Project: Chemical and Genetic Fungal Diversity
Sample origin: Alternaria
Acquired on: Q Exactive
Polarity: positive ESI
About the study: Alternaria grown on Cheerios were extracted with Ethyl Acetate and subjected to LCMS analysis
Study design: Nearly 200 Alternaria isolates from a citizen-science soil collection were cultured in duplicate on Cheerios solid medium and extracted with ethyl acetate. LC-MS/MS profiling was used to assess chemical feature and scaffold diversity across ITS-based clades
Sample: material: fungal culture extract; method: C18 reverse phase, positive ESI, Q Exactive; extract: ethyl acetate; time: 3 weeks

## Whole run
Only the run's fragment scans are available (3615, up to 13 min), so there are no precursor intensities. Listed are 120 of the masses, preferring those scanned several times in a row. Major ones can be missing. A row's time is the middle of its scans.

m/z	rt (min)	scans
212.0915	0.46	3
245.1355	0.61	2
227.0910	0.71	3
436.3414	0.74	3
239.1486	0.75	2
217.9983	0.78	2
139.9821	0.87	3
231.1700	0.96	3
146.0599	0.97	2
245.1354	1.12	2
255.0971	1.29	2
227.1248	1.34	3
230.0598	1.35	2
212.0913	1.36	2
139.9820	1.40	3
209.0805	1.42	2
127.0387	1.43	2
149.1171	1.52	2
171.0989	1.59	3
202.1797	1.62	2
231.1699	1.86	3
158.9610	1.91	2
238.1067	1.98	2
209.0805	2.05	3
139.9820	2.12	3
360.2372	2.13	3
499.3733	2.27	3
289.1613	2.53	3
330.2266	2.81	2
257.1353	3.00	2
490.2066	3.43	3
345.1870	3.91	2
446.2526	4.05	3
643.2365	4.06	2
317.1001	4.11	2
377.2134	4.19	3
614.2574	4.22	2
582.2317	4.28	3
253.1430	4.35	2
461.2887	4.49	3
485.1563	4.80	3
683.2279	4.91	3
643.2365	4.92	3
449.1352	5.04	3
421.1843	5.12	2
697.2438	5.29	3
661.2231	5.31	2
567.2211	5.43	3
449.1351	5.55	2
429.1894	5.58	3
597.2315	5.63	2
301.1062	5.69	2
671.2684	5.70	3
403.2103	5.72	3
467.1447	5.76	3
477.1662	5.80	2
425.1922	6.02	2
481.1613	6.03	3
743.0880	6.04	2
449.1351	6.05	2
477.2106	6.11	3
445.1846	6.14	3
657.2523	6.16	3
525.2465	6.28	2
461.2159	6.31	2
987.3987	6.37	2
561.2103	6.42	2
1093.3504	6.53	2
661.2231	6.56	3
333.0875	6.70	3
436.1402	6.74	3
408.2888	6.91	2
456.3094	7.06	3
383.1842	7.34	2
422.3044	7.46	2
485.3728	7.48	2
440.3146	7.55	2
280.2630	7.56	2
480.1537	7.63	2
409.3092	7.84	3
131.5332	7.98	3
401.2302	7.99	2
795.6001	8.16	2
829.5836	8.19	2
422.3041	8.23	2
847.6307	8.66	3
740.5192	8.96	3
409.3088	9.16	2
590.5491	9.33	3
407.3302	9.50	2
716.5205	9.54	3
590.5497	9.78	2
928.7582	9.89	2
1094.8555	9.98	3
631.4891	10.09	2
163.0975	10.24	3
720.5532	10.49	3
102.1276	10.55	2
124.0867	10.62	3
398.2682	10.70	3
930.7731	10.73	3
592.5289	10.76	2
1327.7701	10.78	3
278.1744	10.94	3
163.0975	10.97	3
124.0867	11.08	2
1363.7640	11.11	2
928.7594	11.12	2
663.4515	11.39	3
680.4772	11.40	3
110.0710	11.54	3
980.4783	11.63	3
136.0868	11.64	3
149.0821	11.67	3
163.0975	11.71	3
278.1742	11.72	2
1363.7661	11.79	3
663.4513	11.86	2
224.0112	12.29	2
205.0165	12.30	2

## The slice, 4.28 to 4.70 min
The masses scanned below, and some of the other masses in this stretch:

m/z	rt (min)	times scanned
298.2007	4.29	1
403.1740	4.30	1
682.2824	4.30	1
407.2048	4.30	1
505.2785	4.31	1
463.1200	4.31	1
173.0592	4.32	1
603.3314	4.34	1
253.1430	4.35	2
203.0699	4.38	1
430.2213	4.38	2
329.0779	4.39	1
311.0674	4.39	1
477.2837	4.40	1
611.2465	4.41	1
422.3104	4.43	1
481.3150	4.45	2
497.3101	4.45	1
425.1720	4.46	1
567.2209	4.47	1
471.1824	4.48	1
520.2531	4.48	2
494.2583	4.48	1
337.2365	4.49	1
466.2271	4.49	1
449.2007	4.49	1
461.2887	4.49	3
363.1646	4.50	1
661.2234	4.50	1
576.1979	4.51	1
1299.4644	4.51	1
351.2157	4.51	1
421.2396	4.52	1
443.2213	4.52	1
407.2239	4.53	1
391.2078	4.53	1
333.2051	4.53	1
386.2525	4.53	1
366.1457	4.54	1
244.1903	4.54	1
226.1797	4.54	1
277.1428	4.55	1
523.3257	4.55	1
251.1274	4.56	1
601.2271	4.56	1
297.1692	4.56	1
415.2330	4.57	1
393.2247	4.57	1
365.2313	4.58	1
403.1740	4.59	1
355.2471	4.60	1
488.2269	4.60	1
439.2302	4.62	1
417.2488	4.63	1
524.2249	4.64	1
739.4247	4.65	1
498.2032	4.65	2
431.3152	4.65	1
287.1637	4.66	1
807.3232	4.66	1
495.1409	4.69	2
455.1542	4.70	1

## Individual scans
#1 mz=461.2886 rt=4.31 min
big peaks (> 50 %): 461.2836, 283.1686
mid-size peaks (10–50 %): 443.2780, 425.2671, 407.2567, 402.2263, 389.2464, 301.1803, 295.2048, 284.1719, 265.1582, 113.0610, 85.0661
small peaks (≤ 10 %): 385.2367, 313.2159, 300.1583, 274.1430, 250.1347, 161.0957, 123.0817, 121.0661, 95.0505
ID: Precursor loses H2O to 443.2780, 2 H2O to 425.2671, 3 H2O to 407.2567.

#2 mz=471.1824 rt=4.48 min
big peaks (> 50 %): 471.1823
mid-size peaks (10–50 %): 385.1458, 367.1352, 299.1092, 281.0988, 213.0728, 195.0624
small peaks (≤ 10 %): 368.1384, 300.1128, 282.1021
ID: [M+Na]+ of C20H32O11, probably CC(O)CC(=O)OC(C)CC(=O)OC(C)CC(=O)OC(C)CC(=O)OC(C)CC(=O)O. (p = 0.78). Likely class: Carboxylic acids and derivatives.
Possible structures for C20H32O11 [M+Na]+ (probability): CC(O)CC(=O)OC(C)CC(=O)OC(C)CC(=O)OC(C)CC(=O)OC(C)CC(=O)O: 78%; something else: 22%
Fragment ions: 195.0624: C8H12NaO4+; 213.0728: C8H14NaO5+; 281.0988: C12H18NaO6+; 299.1092: C12H20NaO7+; 367.1352: C16H24NaO8+; 385.1458: C16H26NaO9+ loss of C4H6O2; 471.1823: C20H32NaO11+ precursor

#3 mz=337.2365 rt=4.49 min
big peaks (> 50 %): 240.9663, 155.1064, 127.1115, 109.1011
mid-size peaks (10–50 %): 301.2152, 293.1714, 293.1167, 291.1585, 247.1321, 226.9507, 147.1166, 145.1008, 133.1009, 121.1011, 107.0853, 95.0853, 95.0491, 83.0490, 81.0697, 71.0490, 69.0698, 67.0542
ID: Precursor loses 2 H2O to 301.2152. Fragments with one fitting formula: 155.1064 C9H15O2+, 147.1166 C11H15+, 145.1008 C11H13+, 133.1009 C10H13+, 127.1115 C8H15O+, 121.1011 C9H13+, 109.1011 C8H13+, 107.0853 C8H11+, 95.0853 C7H11+, 95.0491 C6H7O+, 83.0490 C5H7O+, 81.0697 C6H9+, 71.0490 C4H7O+, 69.0698 C5H9+, 67.0542 C5H7+.

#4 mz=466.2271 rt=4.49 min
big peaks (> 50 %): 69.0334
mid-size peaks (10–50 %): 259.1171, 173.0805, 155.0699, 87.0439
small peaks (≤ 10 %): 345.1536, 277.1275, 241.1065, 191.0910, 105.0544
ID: Elutes with scan 2, and the two masses fit one molecule, C20H32O11, as [M+Na]+ there and [M+NH4]+ here. Tentatively CC(O)CC(=O)OC(C)CC(=O)OC(C)CC(=O)OC(C)CC(=O)OC(C)CC(=O)O (C20H32O11, [M+NH4]+). (p = 0.68).
Possible structures for C20H32O11 [M+NH4]+ (probability): CC(O)CC(=O)OC(C)CC(=O)OC(C)CC(=O)OC(C)CC(=O)OC(C)CC(=O)O: 68%; something else: 32%
Fragment ions: 69.0334: C4H5O+; 87.0439: C4H7O2+; 105.0544: C4H9O3+; 155.0699: C8H11O3+; 173.0805: C8H13O4+; 191.0910: C8H15O5+; 241.1065: C12H17O5+; 259.1171: C12H19O6+; 277.1275: C12H21O7+; 345.1536: C16H25O8+

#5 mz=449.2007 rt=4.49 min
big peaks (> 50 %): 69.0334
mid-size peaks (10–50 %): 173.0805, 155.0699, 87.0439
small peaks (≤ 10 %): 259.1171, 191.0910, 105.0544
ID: Appears at about the same time as scan 2, and the two masses fit one molecule, C20H32O11, as [M+Na]+ there and [M+H]+ here. So this ion is probably C20H33O11+.
Fragment ions: 69.0334: C4H5O+; 87.0439: C4H7O2+; 105.0544: C4H9O3+; 155.0699: C8H11O3+; 173.0805: C8H13O4+; 191.0910: C8H15O5+; 259.1171: C12H19O6+

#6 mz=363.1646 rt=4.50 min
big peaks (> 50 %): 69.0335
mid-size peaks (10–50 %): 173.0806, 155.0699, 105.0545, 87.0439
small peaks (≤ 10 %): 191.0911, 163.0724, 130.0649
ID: Tentatively CC(O)CC(=O)OC(C)CC(=O)OC(C)CC(=O)OC(C)CC(=O)O or a related isomer (C16H26O9, [M+H]+). (p = 0.52). Likely class: Carboxylic acids and derivatives.
Possible structures for C16H26O9 [M+H]+ (probability): CC(O)CC(=O)OC(C)CC(=O)OC(C)CC(=O)OC(C)CC(=O)O: 41%; something else: 59%
Fragment ions: 69.0335: C4H5O+; 87.0439: C4H7O2+; 105.0545: C4H9O3+; 155.0699: C8H11O3+; 173.0806: C8H13O4+; 191.0911: C8H15O5+

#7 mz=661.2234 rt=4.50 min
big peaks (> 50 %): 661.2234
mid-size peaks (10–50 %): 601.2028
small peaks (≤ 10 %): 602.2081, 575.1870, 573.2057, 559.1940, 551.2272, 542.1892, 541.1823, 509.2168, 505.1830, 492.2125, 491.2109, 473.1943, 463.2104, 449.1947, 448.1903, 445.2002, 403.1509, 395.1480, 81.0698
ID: Tentatively Cochliodone A, CC(=O)OC1(C)C(=O)C2=COC3(CCCC(C)O3)CC2=C(C2=C3CC4(CCCC(C)O4)OC=C3C(=O)C(C)(OC(C)=O)C2=O)C1=O (C34H38O12, [M+Na]+). (p = 0.55).
Possible structures for C34H38O12 [M+Na]+ (probability): Cochliodone A, CC(=O)OC1(C)C(=O)C2=COC3(CCCC(C)O3)CC2=C(C2=C3CC4(CCCC(C)O4)OC=C3C(=O)C(C)(OC(C)=O)C2=O)C1=O: 55%; Cochliodone H, CC(=O)OC1(C)C(=O)C2=COC(CCCC(C)O)=CC2=C(C2=C3CC4(CCCC(C)O4)OC=C3C(=O)C(C)(OC(C)=O)C2=O)C1=O: 3%; something else: 42%
Fragment ions: 81.0698: C6H9+; 395.1480: C23H23O6+; 403.1509: C23H24NaO5+; 445.2002: C28H29O5+; 509.2168: C29H33O8+; 542.1892: C30H31NaO8+•; 551.2272: C31H35O9+; 575.1870: C30H32NaO10+ loss of C4H6O2; 601.2028: C32H34NaO10+ loss of C2H4O2; 661.2234: C34H38NaO12+ precursor

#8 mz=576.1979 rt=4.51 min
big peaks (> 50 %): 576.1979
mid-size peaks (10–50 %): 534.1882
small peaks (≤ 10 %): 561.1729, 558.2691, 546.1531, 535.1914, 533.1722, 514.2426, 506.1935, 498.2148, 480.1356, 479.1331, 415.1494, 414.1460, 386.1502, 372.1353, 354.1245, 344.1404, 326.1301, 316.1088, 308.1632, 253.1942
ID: Precursor loses C2H2O to 534.1882, C6H10O5 to 414.1460.

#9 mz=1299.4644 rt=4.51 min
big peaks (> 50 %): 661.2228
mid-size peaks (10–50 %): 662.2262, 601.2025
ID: The ion is C68H76NaO24+. Another ion of the same compound would help confirm this. Much of the strong signal is not assigned to this ion.

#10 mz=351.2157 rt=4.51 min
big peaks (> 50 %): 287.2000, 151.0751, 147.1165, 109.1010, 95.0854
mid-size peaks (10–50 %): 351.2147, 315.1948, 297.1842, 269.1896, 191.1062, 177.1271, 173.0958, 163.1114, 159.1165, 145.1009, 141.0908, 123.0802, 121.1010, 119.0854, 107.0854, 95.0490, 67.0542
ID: Likely formula C20H30O5 ([M+H]+, ion C20H31O5+). (p = 0.84).
Fragment ions: 67.0542: C5H7+; 95.0490: C6H7O+; 95.0854: C7H11+; 107.0854: C8H11+; 109.1010: C8H13+; 119.0854: C9H11+; 121.1010: C9H13+; 123.0802: C8H11O+; 141.0908: C8H13O2+; 145.1009: C11H13+; 147.1165: C11H15+; 151.0751: C9H11O2+; 159.1165: C12H15+; 163.1114: C11H15O+; 173.0958: C12H13O+; 177.1271: C12H17O+; 191.1062: C12H15O2+; 269.1896: C19H25O+; 287.2000: C19H27O2+ loss of CH2O2 + H2O; 297.1842: C20H25O2+ loss of 3 H2O; 315.1948: C20H27O3+ loss of 2 H2O; 351.2147: C20H31O5+ precursor

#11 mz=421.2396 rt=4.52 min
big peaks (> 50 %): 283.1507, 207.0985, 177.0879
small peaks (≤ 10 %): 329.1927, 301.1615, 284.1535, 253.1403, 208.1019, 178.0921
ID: [M+H]+ of C16H32N6O7, probably COCOCN(COC)c1nc(N(COC)COC)nc(N(COC)COC)n1. (p = 0.76).
Possible structures for C16H32N6O7 [M+H]+ (probability): COCOCN(COC)c1nc(N(COC)COC)nc(N(COC)COC)n1: 76%; something else: 24%
Fragment ions: 177.0879: C7H9N6+; 207.0985: C8H11N6O+; 283.1507: C10H23N2O7+; 301.1615: C11H21N6O4+; 329.1927: C13H25N6O4+ loss of C3H8O3

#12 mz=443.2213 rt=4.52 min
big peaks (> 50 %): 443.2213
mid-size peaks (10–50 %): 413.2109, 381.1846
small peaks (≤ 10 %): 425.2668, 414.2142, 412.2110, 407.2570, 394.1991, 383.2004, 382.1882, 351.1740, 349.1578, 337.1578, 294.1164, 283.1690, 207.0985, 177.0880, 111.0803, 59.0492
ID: Elutes with scan 11, and the two masses fit one molecule, C16H32N6O7, as [M+H]+ there and [M+Na]+ here. Tentatively COCOCN(COC)c1nc(N(COC)COC)nc(N(COC)COC)n1 or a related isomer (C16H32N6O7, [M+Na]+). (p = 0.52).
Possible structures for C16H32N6O7 [M+Na]+ (probability): COCOCN(COC)c1nc(N(COC)COC)nc(N(COC)COC)n1: 20%; COCN(COC)c1nc(N(COC)COC)nc(N(COC)COCCO)n1 (in silico): 4%; something else: 76%
Fragment ions: 59.0492: C3H7O+; 111.0803: C7H11O+; 294.1164: C10H17N5NaO4+; 337.1578: C12H22N6NaO4+; 351.1740: C13H24N6NaO4+ loss of C3H8O3; 381.1846: C14H26N6NaO5+ loss of C2H6O2; 383.2004: C14H28N6NaO5+ loss of C2H4O2; 413.2109: C15H30N6NaO6+ loss of CH2O; 443.2213: C16H32N6NaO7+ precursor

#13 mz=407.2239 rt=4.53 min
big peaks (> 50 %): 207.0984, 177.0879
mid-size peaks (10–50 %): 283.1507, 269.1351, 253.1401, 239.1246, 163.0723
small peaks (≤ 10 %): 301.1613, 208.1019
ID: Likely formula C15H30N6O7 ([M+H]+, ion C15H31N6O7+). (p = 0.75).
Possible structures for C15H30N6O7 [M+H]+ (probability): COCOCN(COC)c1nc(N(CO)COC)nc(N(COC)COC)n1: 49%; something else: 51%
Fragment ions: 163.0723: C6H7N6+; 177.0879: C7H9N6+; 207.0984: C8H11N6O+; 253.1401: C9H21N2O6+; 283.1507: C10H23N2O7+; 301.1613: C11H21N6O4+

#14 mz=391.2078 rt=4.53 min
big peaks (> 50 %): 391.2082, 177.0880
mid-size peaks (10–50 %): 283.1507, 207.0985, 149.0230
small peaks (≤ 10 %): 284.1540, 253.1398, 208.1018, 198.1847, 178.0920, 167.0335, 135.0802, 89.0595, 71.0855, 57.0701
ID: Tentative composition C20H32NaO6+. (p = 0.58).
Fragment ions: 57.0701: C4H9+; 71.0855: C5H11+; 89.0595: C4H9O2+; 135.0802: C9H11O+; 149.0230: C8H5O3+; 167.0335: C8H7O4+; 177.0880: C9H14NaO2+; 207.0985: C10H16NaO3+; 253.1398: C12H22NaO4+; 283.1507: C13H24NaO5+; 391.2082: C20H32NaO6+ precursor

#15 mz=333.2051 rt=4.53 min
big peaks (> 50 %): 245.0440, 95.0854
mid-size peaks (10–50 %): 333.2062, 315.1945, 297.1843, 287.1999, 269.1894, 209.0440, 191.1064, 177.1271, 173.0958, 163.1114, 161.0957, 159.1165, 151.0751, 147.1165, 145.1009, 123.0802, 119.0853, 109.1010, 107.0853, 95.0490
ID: Appears at about the same time as scan 10, and together they fit one molecule, C20H30O5, as [M+H]+ there and [M+H-H2O]+ here. So this ion is probably C20H29O4+.
Fragment ions: 95.0490: C6H7O+; 95.0854: C7H11+; 107.0853: C8H11+; 109.1010: C8H13+; 119.0853: C9H11+; 123.0802: C8H11O+; 145.1009: C11H13+; 147.1165: C11H15+; 151.0751: C9H11O2+; 159.1165: C12H15+; 161.0957: C11H13O+; 163.1114: C11H15O+; 173.0958: C12H13O+; 177.1271: C12H17O+; 191.1064: C12H15O2+; 269.1894: C19H25O+ loss of CH2O2 + H2O; 287.1999: C19H27O2+ loss of CH2O2; 297.1843: C20H25O2+ loss of 2 H2O; 315.1945: C20H27O3+ loss of H2O; 333.2062: C20H29O4+ precursor

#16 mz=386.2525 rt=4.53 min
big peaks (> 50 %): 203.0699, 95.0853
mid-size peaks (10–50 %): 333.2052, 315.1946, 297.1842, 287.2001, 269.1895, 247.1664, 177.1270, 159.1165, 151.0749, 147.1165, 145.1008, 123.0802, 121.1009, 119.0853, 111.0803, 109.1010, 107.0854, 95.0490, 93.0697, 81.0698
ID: Likely formula C20H32O6 ([M+NH4]+, ion C20H36NO6+). (p = 0.98).
Fragment ions: 81.0698: C6H9+; 93.0697: C7H9+; 95.0490: C6H7O+; 95.0853: C7H11+; 107.0854: C8H11+; 109.1010: C8H13+; 111.0803: C7H11O+; 119.0853: C9H11+; 121.1009: C9H13+; 123.0802: C8H11O+; 145.1008: C11H13+; 147.1165: C11H15+; 151.0749: C9H11O2+; 159.1165: C12H15+; 177.1270: C12H17O+; 203.0699: C12H11O3+; 269.1895: C19H25O+; 287.2001: C19H27O2+; 297.1842: C20H25O2+; 315.1946: C20H27O3+; 333.2052: C20H29O4+ loss of 2 H2O + NH3

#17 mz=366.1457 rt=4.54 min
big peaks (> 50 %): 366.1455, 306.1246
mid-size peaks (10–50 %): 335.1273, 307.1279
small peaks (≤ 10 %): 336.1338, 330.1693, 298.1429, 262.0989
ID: Likely formula C19H24ClNO4 ([M+H]+, ion C19H25ClNO4+). (p = 0.87).
Fragment ions: 262.0989: C15H17ClNO+; 298.1429: C18H20NO3+; 306.1246: C17H21ClNO2+ loss of C2H4O2; 330.1693: C19H24NO4+ loss of HCl; 335.1273: C18H22ClNO3+•; 366.1455: C19H25ClNO4+ precursor

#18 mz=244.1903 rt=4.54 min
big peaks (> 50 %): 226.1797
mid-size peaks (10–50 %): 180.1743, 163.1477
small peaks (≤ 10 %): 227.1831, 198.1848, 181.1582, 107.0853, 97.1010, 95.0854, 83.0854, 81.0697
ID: Likely formula C13H25NO3 ([M+H]+, ion C13H26NO3+). (p = 0.99).
Possible structures for C13H25NO3 [M+H]+ (probability): 13-amino-13-oxotridecanoic acid, NC(=O)CCCCCCCCCCCC(=O)O (in silico): 21%; something else: 79%
Fragment ions: 81.0697: C6H9+; 83.0854: C6H11+; 95.0854: C7H11+; 97.1010: C7H13+; 107.0853: C8H11+; 163.1477: C12H19+; 180.1743: C12H22N+ loss of CH2O2 + H2O; 181.1582: C12H21O+ loss of CH5NO2; 198.1848: C12H24NO+ loss of CH2O2; 226.1797: C13H24NO2+ loss of H2O

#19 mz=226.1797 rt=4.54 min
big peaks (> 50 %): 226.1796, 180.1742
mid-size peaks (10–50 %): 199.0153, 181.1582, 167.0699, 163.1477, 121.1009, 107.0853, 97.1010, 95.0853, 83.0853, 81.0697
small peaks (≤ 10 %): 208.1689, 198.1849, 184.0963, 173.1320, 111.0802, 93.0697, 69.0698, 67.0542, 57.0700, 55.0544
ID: Appears at about the same time as scan 18, and together they fit one molecule, C13H25NO3, as [M+H]+ there and [M+H-H2O]+ here. So this ion is probably C13H24NO2+.
Fragment ions: 55.0544: C4H7+; 57.0700: C4H9+; 67.0542: C5H7+; 69.0698: C5H9+; 81.0697: C6H9+; 83.0853: C6H11+; 93.0697: C7H9+; 95.0853: C7H11+; 97.1010: C7H13+; 107.0853: C8H11+; 111.0802: C7H11O+; 121.1009: C9H13+; 163.1477: C12H19+ loss of CH5NO2; 173.1320: C13H17+ loss of 2 H2O + NH3; 180.1742: C12H22N+ loss of CH2O2; 181.1582: C12H21O+ loss of CH3NO; 198.1849: C12H24NO+ loss of CO; 208.1689: C13H22NO+ loss of H2O; 226.1796: C13H24NO2+ precursor

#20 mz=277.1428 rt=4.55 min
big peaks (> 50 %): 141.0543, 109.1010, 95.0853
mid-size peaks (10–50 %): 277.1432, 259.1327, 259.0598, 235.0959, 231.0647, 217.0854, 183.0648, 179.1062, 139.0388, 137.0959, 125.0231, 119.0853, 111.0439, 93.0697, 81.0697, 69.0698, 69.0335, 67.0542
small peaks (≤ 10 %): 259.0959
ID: The ion is C16H21O4+. (p = 0.96).
Fragment ions: 67.0542: C5H7+; 69.0335: C4H5O+; 69.0698: C5H9+; 81.0697: C6H9+; 93.0697: C7H9+; 95.0853: C7H11+; 109.1010: C8H13+; 111.0439: C6H7O2+; 119.0853: C9H11+; 125.0231: C6H5O3+; 137.0959: C9H13O+; 139.0388: C7H7O3+; 141.0543: C7H9O3+; 179.1062: C11H15O2+ loss of C5H6O2; 183.0648: C9H11O4+ loss of C7H10; 217.0854: C13H13O3+ loss of C3H8O; 235.0959: C13H15O4+ loss of C3H6; 259.1327: C16H19O3+ loss of H2O; 277.1432: C16H21O4+ precursor

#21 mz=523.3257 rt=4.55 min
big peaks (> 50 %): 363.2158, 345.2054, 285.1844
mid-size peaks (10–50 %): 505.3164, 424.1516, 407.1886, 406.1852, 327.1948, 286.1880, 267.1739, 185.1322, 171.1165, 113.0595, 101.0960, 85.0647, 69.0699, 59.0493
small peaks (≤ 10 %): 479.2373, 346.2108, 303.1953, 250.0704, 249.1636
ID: Likely formula C29H46O8 ([M+H]+, ion C29H47O8+). (p = 0.94).
Fragment ions: 59.0493: C3H7O+; 69.0699: C5H9+; 85.0647: C5H9O+; 101.0960: C6H13O+; 113.0595: C6H9O2+; 171.1165: C13H15+; 185.1322: C14H17+; 249.1636: C19H21+; 267.1739: C19H23O+; 285.1844: C19H25O2+; 303.1953: C19H27O3+; 345.2054: C21H29O4+; 363.2158: C21H31O5+; 505.3164: C29H45O7+ loss of H2O

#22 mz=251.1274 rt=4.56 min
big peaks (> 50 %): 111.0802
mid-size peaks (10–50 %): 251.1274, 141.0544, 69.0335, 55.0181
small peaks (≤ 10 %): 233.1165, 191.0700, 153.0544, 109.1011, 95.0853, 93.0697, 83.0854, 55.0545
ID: Likely formula C14H18O4 ([M+H]+, ion C14H19O4+). (p = 0.84).
Fragment ions: 55.0181: C3H3O+; 55.0545: C4H7+; 69.0335: C4H5O+; 83.0854: C6H11+; 93.0697: C7H9+; 95.0853: C7H11+; 109.1011: C8H13+; 111.0802: C7H11O+; 141.0544: C7H9O3+; 153.0544: C8H9O3+ loss of C6H10O; 191.0700: C11H11O3+ loss of C3H8O; 233.1165: C14H17O3+ loss of H2O; 251.1274: C14H19O4+ precursor

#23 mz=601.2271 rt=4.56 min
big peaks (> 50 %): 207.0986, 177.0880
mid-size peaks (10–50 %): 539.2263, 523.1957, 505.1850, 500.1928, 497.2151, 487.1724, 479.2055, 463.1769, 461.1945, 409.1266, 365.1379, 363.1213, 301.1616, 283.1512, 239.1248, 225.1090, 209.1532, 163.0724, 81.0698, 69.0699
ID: Fragments with one fitting formula: 81.0698 C6H9+, 69.0699 C5H9+.

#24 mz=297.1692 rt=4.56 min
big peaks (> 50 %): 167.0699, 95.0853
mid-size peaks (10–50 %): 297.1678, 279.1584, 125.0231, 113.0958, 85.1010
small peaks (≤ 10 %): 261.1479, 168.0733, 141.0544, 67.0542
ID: Likely formula C16H24O5 ([M+H]+, ion C16H25O5+). (p = 0.82).
Fragment ions: 67.0542: C5H7+; 85.1010: C6H13+; 95.0853: C7H11+; 113.0958: C7H13O+; 125.0231: C6H5O3+; 141.0544: C7H9O3+; 167.0699: C9H11O3+; 261.1479: C16H21O3+ loss of 2 H2O; 279.1584: C16H23O4+ loss of H2O; 297.1678: C16H25O5+ precursor

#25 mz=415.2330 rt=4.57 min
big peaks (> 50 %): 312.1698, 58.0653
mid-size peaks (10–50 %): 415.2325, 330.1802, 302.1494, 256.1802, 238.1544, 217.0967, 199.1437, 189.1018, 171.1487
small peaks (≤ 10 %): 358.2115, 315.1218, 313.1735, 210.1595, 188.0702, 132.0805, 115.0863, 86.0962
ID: [M+H]+ of Tentoxin (C22H30N4O4); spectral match. CC(C)CC1NC(=O)C(C)N(C)C(=O)CNC(=O)C(=Cc2ccccc2)N(C)C1=O No standard was run, so an isomer is possible.
Fragment ions: 58.0653: C3H8N+; 86.0962: C5H12N+; 115.0863: C5H11N2O+; 132.0805: C9H10N+; 171.1487: C9H19N2O+; 188.0702: C11H10NO2+; 189.1018: C11H13N2O+; 199.1437: C10H19N2O2+; 210.1595: C11H20N3O+; 217.0967: C12H13N2O2+; 238.1544: C12H20N3O2+; 256.1802: C16H22N3+; 302.1494: C16H20N3O3+; 312.1698: C18H22N3O2+; 330.1802: C18H24N3O3+ loss of C4H7NO; 358.2115: C20H28N3O3+ loss of C2H3NO; 415.2325: C22H31N4O4+ precursor

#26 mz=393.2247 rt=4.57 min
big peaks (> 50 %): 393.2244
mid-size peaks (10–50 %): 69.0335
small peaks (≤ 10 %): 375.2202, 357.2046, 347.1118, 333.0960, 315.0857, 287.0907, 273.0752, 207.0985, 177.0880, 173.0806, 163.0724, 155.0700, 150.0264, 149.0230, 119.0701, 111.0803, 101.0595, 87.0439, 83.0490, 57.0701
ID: Tentative composition C20H34NaO6+. This scan alone may not settle the call. (p = 0.81).
Fragment ions: 57.0701: C4H9+; 69.0335: C4H5O+; 83.0490: C5H7O+; 87.0439: C4H7O2+; 101.0595: C5H9O2+; 111.0803: C7H11O+; 119.0701: C5H11O3+; 149.0230: C8H5O3+; 155.0700: C8H11O3+; 163.0724: C8H12NaO2+; 173.0806: C8H13O4+; 177.0880: C9H14NaO2+; 207.0985: C10H16NaO3+; 393.2244: C20H34NaO6+ precursor

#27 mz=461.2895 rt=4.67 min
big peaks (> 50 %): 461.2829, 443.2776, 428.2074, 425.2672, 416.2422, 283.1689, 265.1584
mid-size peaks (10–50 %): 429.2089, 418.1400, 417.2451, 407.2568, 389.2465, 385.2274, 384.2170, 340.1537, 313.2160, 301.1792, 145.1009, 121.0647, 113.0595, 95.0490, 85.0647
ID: Precursor loses 2 H2O to 425.2672, 3 H2O to 407.2568. Fragments with one fitting formula: 145.1009 C11H13+, 121.0647 C8H9O+, 113.0595 C6H9O2+, 95.0490 C6H7O+, 85.0647 C5H9O+. Candidate ion formulas, none certain: C28H37N4O2+, score 0.44.

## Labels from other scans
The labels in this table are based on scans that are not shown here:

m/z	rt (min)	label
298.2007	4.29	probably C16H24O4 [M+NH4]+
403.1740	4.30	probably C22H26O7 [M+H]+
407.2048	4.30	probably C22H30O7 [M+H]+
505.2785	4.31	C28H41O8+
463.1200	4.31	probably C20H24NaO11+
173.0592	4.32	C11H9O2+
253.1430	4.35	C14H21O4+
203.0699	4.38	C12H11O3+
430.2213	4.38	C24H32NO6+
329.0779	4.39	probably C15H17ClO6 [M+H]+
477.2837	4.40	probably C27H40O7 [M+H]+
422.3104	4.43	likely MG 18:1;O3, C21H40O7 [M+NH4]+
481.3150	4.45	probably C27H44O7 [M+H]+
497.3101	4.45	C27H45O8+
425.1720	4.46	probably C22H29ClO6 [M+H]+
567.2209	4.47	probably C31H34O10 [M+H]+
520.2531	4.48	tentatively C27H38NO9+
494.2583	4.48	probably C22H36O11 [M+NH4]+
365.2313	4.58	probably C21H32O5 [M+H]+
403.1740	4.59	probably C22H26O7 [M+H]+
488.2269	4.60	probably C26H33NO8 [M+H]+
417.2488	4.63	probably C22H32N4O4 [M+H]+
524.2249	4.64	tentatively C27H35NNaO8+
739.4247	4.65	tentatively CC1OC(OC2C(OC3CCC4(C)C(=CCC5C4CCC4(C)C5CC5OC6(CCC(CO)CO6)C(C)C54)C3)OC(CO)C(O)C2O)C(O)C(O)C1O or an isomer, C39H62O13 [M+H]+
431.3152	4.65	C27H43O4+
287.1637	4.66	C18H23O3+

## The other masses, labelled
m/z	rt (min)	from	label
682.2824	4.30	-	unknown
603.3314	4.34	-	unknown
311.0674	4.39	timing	probably [M+H-H2O]+ of the molecule that gives 329.0779 (C15H17ClO6)
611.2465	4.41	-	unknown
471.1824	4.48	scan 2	likely CC(O)CC(=O)OC(C)CC(=O)OC(C)CC(=O)OC(C)CC(=O)OC(C)CC(=O)O, C20H32O11 [M+Na]+
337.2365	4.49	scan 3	unknown
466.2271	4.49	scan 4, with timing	probably [M+NH4]+ of the molecule that gives 471.1824 (C20H32O11)
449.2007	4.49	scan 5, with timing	probably [M+H]+ of the molecule that gives 471.1824 (C20H32O11)
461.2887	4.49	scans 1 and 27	unknown
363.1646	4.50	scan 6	tentatively CC(O)CC(=O)OC(C)CC(=O)OC(C)CC(=O)OC(C)CC(=O)O or an isomer, C16H26O9 [M+H]+
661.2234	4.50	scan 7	tentatively Cochliodone A, C34H38O12 [M+Na]+
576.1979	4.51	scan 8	unknown
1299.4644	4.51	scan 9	probably C68H76NaO24+ (the spectrum may be mixed)
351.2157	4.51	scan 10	probably C20H30O5 [M+H]+
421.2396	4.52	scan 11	likely COCOCN(COC)c1nc(N(COC)COC)nc(N(COC)COC)n1, C16H32N6O7 [M+H]+, usually a lab contaminant
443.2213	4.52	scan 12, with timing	probably [M+Na]+ of the molecule that gives 421.2396 (likely COCOCN(COC)c1nc(N(COC)COC)nc(N(COC)COC)n1), usually a lab contaminant
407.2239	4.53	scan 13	probably C15H30N6O7 [M+H]+
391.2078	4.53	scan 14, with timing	probably [M+Na]+ of the molecule that gives 386.2525 (C20H32O6)
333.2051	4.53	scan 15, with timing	probably [M+H-H2O]+ of the molecule that gives 351.2157 (C20H30O5)
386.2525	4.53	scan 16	probably C20H32O6 [M+NH4]+
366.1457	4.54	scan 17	probably C19H24ClNO4 [M+H]+
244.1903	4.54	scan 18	probably C13H25NO3 [M+H]+
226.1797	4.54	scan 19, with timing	probably [M+H-H2O]+ of the molecule that gives 244.1903 (C13H25NO3)
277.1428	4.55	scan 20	C16H21O4+
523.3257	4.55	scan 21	probably C29H46O8 [M+H]+
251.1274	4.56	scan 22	probably C14H18O4 [M+H]+
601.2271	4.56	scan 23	unknown
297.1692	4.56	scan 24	probably C16H24O5 [M+H]+
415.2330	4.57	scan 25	putatively Tentoxin or an isomer, C22H30N4O4 [M+H]+
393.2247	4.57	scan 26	tentatively C20H34NaO6+
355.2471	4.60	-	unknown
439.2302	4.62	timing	probably [M+Na]+ of the molecule that gives 417.2488 (C22H32N4O4)
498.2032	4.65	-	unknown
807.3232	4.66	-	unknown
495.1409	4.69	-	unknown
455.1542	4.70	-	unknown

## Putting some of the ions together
- At 4.39 min, 2 masses probably come from one molecule, C15H17ClO6: 329.0779 [M+H]+ and 311.0674 [M+H-H2O]+.
- At 4.48 min, 3 masses probably come from one molecule, likely CC(O)CC(=O)OC(C)CC(=O)OC(C)CC(=O)OC(C)CC(=O)OC(C)CC(=O)O (C20H32O11): 471.1824 [M+Na]+, 449.2007 [M+H]+ and 466.2271 [M+NH4]+.
- At 4.51 min, 2 masses probably come from one molecule, C20H30O5: 351.2157 [M+H]+ and 333.2051 [M+H-H2O]+.
- At 4.52 min, 2 masses probably come from one molecule, likely COCOCN(COC)c1nc(N(COC)COC)nc(N(COC)COC)n1 (C16H32N6O7), usually a lab contaminant: 421.2396 [M+H]+ and 443.2213 [M+Na]+.
- At 4.53 min, 2 masses probably come from one molecule, C20H32O6: 386.2525 [M+NH4]+ and 391.2078 [M+Na]+.
- At 4.54 min, 2 masses probably come from one molecule, C13H25NO3: 244.1903 [M+H]+ and 226.1797 [M+H-H2O]+.
- At 4.63 min, 2 masses probably come from one molecule, C22H32N4O4: 417.2488 [M+H]+ and 439.2302 [M+Na]+.